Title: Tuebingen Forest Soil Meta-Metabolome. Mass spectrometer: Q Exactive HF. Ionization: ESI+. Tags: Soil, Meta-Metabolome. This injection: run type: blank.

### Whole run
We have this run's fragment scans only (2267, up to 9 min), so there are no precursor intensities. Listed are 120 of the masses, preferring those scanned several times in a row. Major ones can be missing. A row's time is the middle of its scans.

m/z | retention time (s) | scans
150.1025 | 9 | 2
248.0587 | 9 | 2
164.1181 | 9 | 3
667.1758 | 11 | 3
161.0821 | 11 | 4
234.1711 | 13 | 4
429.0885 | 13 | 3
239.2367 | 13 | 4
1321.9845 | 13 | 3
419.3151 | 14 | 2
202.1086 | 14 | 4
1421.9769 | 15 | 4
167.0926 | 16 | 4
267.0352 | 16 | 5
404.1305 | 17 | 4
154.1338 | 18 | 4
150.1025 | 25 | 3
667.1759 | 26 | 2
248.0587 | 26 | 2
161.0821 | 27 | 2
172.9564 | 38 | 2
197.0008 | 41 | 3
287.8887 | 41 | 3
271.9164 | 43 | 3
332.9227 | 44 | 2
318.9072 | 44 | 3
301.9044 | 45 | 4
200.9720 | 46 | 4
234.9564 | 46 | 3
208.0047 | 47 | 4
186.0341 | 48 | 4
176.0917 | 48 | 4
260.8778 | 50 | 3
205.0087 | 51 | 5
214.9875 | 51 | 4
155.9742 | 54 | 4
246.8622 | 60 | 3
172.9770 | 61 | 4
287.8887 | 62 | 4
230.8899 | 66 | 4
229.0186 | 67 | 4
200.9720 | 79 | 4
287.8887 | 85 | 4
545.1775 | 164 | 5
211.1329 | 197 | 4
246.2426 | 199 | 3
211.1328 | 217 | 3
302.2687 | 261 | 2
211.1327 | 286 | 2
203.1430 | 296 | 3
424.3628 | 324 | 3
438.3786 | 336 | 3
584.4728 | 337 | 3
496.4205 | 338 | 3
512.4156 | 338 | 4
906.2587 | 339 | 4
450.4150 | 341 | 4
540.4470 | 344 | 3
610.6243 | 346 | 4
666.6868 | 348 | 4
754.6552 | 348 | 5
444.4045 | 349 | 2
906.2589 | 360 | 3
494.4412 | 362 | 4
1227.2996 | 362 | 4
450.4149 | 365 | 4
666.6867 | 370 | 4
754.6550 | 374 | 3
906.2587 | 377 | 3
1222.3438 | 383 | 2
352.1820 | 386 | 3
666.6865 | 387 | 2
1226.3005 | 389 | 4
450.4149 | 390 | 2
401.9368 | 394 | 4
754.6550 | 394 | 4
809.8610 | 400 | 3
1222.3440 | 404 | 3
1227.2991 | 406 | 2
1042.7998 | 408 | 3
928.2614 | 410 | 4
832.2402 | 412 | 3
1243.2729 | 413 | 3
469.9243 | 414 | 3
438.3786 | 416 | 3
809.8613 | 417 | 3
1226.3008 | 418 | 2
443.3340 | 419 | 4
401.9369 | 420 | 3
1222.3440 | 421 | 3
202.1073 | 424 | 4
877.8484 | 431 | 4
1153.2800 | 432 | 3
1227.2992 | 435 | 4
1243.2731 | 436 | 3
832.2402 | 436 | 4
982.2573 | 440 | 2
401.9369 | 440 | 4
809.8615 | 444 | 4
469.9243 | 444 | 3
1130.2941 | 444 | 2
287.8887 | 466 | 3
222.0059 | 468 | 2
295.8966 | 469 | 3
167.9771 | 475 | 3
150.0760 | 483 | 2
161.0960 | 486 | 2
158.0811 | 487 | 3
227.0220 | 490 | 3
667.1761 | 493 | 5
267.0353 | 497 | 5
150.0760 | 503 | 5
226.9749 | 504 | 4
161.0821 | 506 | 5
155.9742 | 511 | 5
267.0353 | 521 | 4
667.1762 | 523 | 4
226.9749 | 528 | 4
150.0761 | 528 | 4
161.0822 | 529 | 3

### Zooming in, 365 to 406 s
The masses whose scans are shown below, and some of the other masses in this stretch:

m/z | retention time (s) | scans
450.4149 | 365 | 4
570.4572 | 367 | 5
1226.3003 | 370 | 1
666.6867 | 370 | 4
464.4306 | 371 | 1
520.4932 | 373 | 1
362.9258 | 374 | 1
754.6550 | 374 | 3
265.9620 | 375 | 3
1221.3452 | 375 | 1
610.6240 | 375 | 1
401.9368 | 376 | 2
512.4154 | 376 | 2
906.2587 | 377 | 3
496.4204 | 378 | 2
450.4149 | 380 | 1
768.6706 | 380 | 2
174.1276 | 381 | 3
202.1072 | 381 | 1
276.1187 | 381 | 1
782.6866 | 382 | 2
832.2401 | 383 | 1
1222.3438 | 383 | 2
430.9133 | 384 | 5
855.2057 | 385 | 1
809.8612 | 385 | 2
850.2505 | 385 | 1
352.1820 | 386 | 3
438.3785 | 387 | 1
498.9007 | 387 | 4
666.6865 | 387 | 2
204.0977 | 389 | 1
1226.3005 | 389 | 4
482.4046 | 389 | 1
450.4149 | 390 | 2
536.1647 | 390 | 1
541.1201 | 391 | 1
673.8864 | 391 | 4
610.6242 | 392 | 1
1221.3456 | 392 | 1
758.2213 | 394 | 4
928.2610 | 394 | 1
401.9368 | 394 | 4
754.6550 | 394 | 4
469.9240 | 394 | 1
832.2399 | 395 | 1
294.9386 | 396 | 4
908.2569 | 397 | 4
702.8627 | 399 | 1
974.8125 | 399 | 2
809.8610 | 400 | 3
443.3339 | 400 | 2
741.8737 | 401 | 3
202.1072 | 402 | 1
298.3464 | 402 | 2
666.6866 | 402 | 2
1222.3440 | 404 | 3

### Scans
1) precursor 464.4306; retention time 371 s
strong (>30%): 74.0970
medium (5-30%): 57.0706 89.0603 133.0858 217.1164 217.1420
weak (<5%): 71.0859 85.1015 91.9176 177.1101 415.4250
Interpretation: Fragments with one fitting formula: 133.0858 C6H13O3+, 89.0603 C4H9O2+, 74.0970 C4H12N+. Often a marker: 89.0603 (polyethylene glycol unit); isomers are possible.

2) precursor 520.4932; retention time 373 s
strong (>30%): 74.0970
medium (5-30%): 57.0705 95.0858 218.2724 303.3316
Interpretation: Fragments with one fitting formula: 95.0858 C7H11+, 74.0970 C4H12N+.

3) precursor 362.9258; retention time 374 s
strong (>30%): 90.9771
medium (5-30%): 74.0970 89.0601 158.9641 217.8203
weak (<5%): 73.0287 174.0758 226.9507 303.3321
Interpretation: Reads as salt cluster ion. Confidence 0.94.

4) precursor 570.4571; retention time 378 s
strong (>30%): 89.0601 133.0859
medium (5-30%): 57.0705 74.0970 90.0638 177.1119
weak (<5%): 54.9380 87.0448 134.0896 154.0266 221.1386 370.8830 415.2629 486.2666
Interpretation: Ion C29H64NO9+, likely [M+NH4]+ of C29H60O9; structure open. Confidence 0.70.
Structure candidates for C29H60O9 [M+NH4]+, most likely first:
19% CCCCCCCCCCCCCOCCOCCOCCOCCOCCOCCOCCOCCO
81% other
Peaks:
177.1119 = C8H17O4+
133.0859 = C6H13O3+
89.0601 = C4H9O2+
87.0448 = C4H7O2+
57.0705 = C4H9+

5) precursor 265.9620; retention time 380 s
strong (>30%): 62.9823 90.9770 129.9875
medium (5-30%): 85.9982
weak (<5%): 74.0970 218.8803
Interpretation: Reads as inorganic or metal-containing ion. Confidence 0.80.

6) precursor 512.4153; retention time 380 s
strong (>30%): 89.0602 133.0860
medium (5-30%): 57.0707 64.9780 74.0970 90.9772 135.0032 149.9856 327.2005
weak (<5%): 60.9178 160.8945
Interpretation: Composition C26H58NO8+; not identified further. Confidence 0.95. Likely class: Organooxygen compounds.
Peaks:
133.0860 = C6H13O3+
89.0602 = C4H9O2+
57.0707 = C4H9+

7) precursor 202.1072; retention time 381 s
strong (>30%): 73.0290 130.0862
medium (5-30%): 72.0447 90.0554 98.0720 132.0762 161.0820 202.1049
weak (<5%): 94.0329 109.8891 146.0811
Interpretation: Composition C9H16NO4+; not identified further. Confidence 0.99.
Peaks:
161.0820 = C7H13O4+ (loss of C2H3N)
130.0862 = C6H12NO2+ (loss of C3H4O2)
90.0554 = C3H8NO2+
73.0290 = C3H5O2+
72.0447 = C3H6NO+

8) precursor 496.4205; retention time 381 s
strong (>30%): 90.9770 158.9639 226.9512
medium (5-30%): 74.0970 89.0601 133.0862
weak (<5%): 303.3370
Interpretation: Tentative composition C26H58NO7+. Much of the strong signal is not assigned to this ion.

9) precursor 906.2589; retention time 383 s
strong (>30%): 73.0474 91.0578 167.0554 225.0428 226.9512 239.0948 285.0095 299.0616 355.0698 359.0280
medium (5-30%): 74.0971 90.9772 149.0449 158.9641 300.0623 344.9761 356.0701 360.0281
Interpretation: Reads as siloxane background ion. Confidence 0.95.

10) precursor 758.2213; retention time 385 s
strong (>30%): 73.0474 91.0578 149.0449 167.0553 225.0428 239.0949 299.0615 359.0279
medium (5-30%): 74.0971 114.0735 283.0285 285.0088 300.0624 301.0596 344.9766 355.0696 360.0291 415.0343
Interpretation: Reads as siloxane background ion. Confidence 0.95.

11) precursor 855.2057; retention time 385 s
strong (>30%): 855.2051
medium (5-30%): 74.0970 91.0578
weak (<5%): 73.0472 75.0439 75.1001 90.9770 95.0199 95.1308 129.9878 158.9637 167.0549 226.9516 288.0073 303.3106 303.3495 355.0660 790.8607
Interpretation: Fragments with one fitting formula: 75.0439 C3H7O2+, 74.0970 C4H12N+.

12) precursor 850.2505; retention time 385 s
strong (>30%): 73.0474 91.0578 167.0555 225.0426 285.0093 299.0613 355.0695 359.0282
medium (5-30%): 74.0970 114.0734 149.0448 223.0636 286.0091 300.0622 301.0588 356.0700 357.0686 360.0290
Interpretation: Reads as siloxane background ion. Confidence 0.95.

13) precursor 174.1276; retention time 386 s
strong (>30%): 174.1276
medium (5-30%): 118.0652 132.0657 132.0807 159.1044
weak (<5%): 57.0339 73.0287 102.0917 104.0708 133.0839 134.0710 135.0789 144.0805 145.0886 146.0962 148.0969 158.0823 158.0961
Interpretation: Ion C12H16N+, likely [M+H]+ of C12H15N; structure open. Confidence 0.92.
Structure candidates for C12H15N [M+H]+, most likely first:
43% 2,2,4-Trimethyl-1,2-dihydroquinoline, CC1=CC(C)(C)Nc2ccccc21
3% 2,3,3a,4,5,6-hexahydro-1H-benzo[de]quinoline, c1cc2c3c(c1)NCCC3CCC2
54% other
Peaks:
174.1276 = C12H16N+ (precursor)
159.1044 = C11H13N+•
158.0961 = C11H12N+ (loss of CH4)
146.0962 = C10H12N+ (loss of C2H4)
145.0886 = C10H11N+•
144.0805 = C10H10N+ (loss of C2H6)
132.0807 = C9H10N+ (loss of C3H6)
118.0652 = C8H8N+ (loss of C4H8)

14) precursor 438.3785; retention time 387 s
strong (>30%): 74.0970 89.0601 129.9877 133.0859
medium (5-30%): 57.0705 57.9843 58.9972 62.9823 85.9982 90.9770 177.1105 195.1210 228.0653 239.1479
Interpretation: Tentative composition C23H52NO6+. This spectrum alone may not be enough to confirm it. Confidence 0.57.
Peaks:
57.0705 = C4H9+

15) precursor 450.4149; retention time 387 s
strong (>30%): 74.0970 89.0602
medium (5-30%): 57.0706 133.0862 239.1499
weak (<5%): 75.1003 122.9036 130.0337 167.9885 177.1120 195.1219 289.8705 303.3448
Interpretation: Tentative composition C25H56NO5+. Confidence 0.66.
Peaks:
57.0706 = C4H9+

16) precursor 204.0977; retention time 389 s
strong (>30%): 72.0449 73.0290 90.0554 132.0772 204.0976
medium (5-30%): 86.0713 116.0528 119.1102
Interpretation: Tentative composition C7H14N3O4+. Confidence 0.82.
Peaks:
204.0976 = C7H14N3O4+ (precursor)
132.0772 = C4H10N3O2+ (loss of C3H4O2)
90.0554 = C3H8NO2+
86.0713 = C3H8N3+
73.0290 = C3H5O2+
72.0449 = C3H6NO+

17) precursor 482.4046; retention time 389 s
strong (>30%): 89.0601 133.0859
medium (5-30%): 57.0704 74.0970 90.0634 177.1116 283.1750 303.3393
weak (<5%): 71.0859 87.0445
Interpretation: Ion C25H56NO7+, likely [M+NH4]+ of C25H52O7; structure open. Confidence 0.92. Likely class: Organooxygen compounds.
Structure candidates for C25H52O7 [M+NH4]+, most likely first:
21% CCCCCCCCCCCCCOCCOCCOCCOCCOCCOCCO
12% CCCCCCCCCCCC(C)OCCOCCOCCOCCOCCOCCO (in silico)
3% CC(C)CCCCCCCCCCOCCOCCOCCOCCOCCOCCO
64% other
Peaks:
283.1750 = C12H27O7+
87.0445 = C4H7O2+
57.0704 = C4H9+

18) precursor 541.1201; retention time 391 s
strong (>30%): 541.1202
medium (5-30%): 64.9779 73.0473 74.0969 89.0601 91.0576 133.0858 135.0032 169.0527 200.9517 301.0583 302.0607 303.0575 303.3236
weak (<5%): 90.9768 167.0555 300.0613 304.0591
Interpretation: Fragments with one fitting formula: 133.0858 C6H13O3+, 89.0601 C4H9O2+, 74.0969 C4H12N+. Often a marker: 133.0858 (polyethylene glycol unit), 89.0601 (polyethylene glycol unit); isomers are possible.

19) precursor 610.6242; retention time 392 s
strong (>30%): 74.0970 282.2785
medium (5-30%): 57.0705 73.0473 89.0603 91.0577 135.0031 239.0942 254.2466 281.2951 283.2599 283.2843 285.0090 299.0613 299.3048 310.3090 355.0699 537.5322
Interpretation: Fragments with one fitting formula: 89.0603 C4H9O2+, 74.0970 C4H12N+.

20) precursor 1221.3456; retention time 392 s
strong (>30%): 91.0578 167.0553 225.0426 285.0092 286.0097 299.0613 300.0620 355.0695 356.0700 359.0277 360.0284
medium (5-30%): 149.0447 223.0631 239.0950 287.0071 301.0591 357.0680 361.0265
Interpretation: Reads as siloxane background ion. Confidence 0.95.

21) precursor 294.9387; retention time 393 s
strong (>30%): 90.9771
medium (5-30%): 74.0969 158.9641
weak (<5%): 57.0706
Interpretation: Reads as salt cluster ion. Confidence 0.80.

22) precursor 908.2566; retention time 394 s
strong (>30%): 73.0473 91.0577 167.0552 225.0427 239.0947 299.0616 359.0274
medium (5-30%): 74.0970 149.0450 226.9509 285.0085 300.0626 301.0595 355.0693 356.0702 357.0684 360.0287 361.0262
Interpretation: Fragments with one fitting formula: 149.0450 C5H9O5+, 74.0970 C4H12N+.

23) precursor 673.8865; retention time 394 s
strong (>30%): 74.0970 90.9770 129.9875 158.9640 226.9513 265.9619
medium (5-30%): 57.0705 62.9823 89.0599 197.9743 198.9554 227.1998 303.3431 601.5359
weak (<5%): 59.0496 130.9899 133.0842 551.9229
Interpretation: Reads as inorganic or metal-containing ion. Confidence 0.80.

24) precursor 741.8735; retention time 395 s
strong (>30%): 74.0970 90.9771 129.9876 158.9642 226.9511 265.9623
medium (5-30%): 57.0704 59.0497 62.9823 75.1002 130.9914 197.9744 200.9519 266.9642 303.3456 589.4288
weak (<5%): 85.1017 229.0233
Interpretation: Fragments with one fitting formula: 74.0970 C4H12N+, 59.0497 C3H7O+, 57.0704 C4H9+.

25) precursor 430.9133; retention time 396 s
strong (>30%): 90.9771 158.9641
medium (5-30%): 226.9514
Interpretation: Reads as salt cluster ion. Confidence 0.84.

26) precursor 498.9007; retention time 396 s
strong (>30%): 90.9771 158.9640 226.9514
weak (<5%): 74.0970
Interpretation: Reads as salt cluster ion. Confidence 0.96.

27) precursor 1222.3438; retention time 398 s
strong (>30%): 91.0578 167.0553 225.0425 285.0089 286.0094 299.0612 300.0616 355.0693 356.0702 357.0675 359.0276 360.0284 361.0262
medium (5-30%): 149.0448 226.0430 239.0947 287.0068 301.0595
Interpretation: Reads as siloxane background ion. Confidence 0.95.

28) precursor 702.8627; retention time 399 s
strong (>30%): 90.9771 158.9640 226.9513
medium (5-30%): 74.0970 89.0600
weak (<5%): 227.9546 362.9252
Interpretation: Fragments with one fitting formula: 89.0600 C4H9O2+, 74.0970 C4H12N+.

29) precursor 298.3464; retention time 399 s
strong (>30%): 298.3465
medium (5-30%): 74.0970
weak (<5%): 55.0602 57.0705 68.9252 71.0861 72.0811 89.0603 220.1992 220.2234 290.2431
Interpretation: Composition C20H44N+; not identified further. Confidence 1.00.
Peaks:
298.3465 = C20H44N+ (precursor)
74.0970 = C4H12N+
72.0811 = C4H10N+
71.0861 = C5H11+
57.0705 = C4H9+

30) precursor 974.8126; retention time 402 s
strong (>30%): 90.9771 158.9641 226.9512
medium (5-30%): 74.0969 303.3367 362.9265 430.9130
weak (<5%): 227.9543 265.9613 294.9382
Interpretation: Reads as salt cluster ion. Confidence 0.88.

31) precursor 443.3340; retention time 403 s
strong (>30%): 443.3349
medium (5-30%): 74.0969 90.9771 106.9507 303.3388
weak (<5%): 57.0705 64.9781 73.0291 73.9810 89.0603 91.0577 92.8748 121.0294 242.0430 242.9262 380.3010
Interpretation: Composition C23H48NaO6+; not identified further. This ion alone may not settle the call.

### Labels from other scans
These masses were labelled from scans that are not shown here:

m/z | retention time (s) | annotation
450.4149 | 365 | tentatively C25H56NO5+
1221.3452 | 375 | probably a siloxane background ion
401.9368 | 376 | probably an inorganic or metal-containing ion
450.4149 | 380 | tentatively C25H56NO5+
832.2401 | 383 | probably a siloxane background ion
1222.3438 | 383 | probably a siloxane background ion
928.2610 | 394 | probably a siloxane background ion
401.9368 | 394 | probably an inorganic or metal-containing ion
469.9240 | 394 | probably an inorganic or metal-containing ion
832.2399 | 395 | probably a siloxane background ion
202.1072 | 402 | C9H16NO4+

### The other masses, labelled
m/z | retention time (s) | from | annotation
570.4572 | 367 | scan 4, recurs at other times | probably C29H60O9 [M+NH4]+ (perhaps background, or a peak's tail)
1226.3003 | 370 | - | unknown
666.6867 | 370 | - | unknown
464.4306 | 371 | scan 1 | unknown
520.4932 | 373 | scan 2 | unknown
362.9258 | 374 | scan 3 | probably a salt cluster ion
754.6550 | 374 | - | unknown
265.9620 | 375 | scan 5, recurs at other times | probably an inorganic or metal-containing ion (perhaps background, or a peak's tail)
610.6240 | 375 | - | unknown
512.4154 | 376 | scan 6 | C26H58NO8+
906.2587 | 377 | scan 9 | probably a siloxane background ion
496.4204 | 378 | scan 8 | tentatively C26H58NO7+ (the spectrum may be mixed)
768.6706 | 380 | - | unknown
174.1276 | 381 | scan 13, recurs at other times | probably C12H15N [M+H]+ (perhaps background, or a peak's tail)
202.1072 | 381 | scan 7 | C9H16NO4+
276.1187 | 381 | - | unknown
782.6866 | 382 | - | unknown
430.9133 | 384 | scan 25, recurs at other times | probably a salt cluster ion (perhaps background, or a peak's tail)
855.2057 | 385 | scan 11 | unknown
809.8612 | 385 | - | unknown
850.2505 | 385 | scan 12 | probably a siloxane background ion
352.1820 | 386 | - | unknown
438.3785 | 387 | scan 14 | tentatively C23H52NO6+
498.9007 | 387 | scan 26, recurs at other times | probably a salt cluster ion (perhaps background, or a peak's tail)
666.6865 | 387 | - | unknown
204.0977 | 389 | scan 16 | tentatively C7H14N3O4+
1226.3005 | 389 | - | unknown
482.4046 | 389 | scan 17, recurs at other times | probably C25H52O7 [M+NH4]+ (perhaps background, or a peak's tail)
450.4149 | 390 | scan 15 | tentatively C25H56NO5+
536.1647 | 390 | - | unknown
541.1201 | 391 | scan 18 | unknown
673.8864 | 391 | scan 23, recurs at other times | probably an inorganic or metal-containing ion (perhaps background, or a peak's tail)
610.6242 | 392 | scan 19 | unknown
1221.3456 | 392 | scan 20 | probably a siloxane background ion
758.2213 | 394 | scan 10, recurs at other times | probably a siloxane background ion (perhaps background, or a peak's tail)
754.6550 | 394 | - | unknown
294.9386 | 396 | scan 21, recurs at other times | probably a salt cluster ion (perhaps background, or a peak's tail)
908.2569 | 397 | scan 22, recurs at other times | unknown (perhaps background, or a peak's tail)
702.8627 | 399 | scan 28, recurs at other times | unknown (perhaps background, or a peak's tail)
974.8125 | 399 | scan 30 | probably a salt cluster ion
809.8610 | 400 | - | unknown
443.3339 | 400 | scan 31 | probably C23H48NaO6+
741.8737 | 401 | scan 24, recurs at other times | unknown (perhaps background, or a peak's tail)
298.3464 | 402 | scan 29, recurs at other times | C20H44N+ (perhaps background, or a peak's tail)
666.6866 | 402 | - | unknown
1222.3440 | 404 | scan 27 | probably a siloxane background ion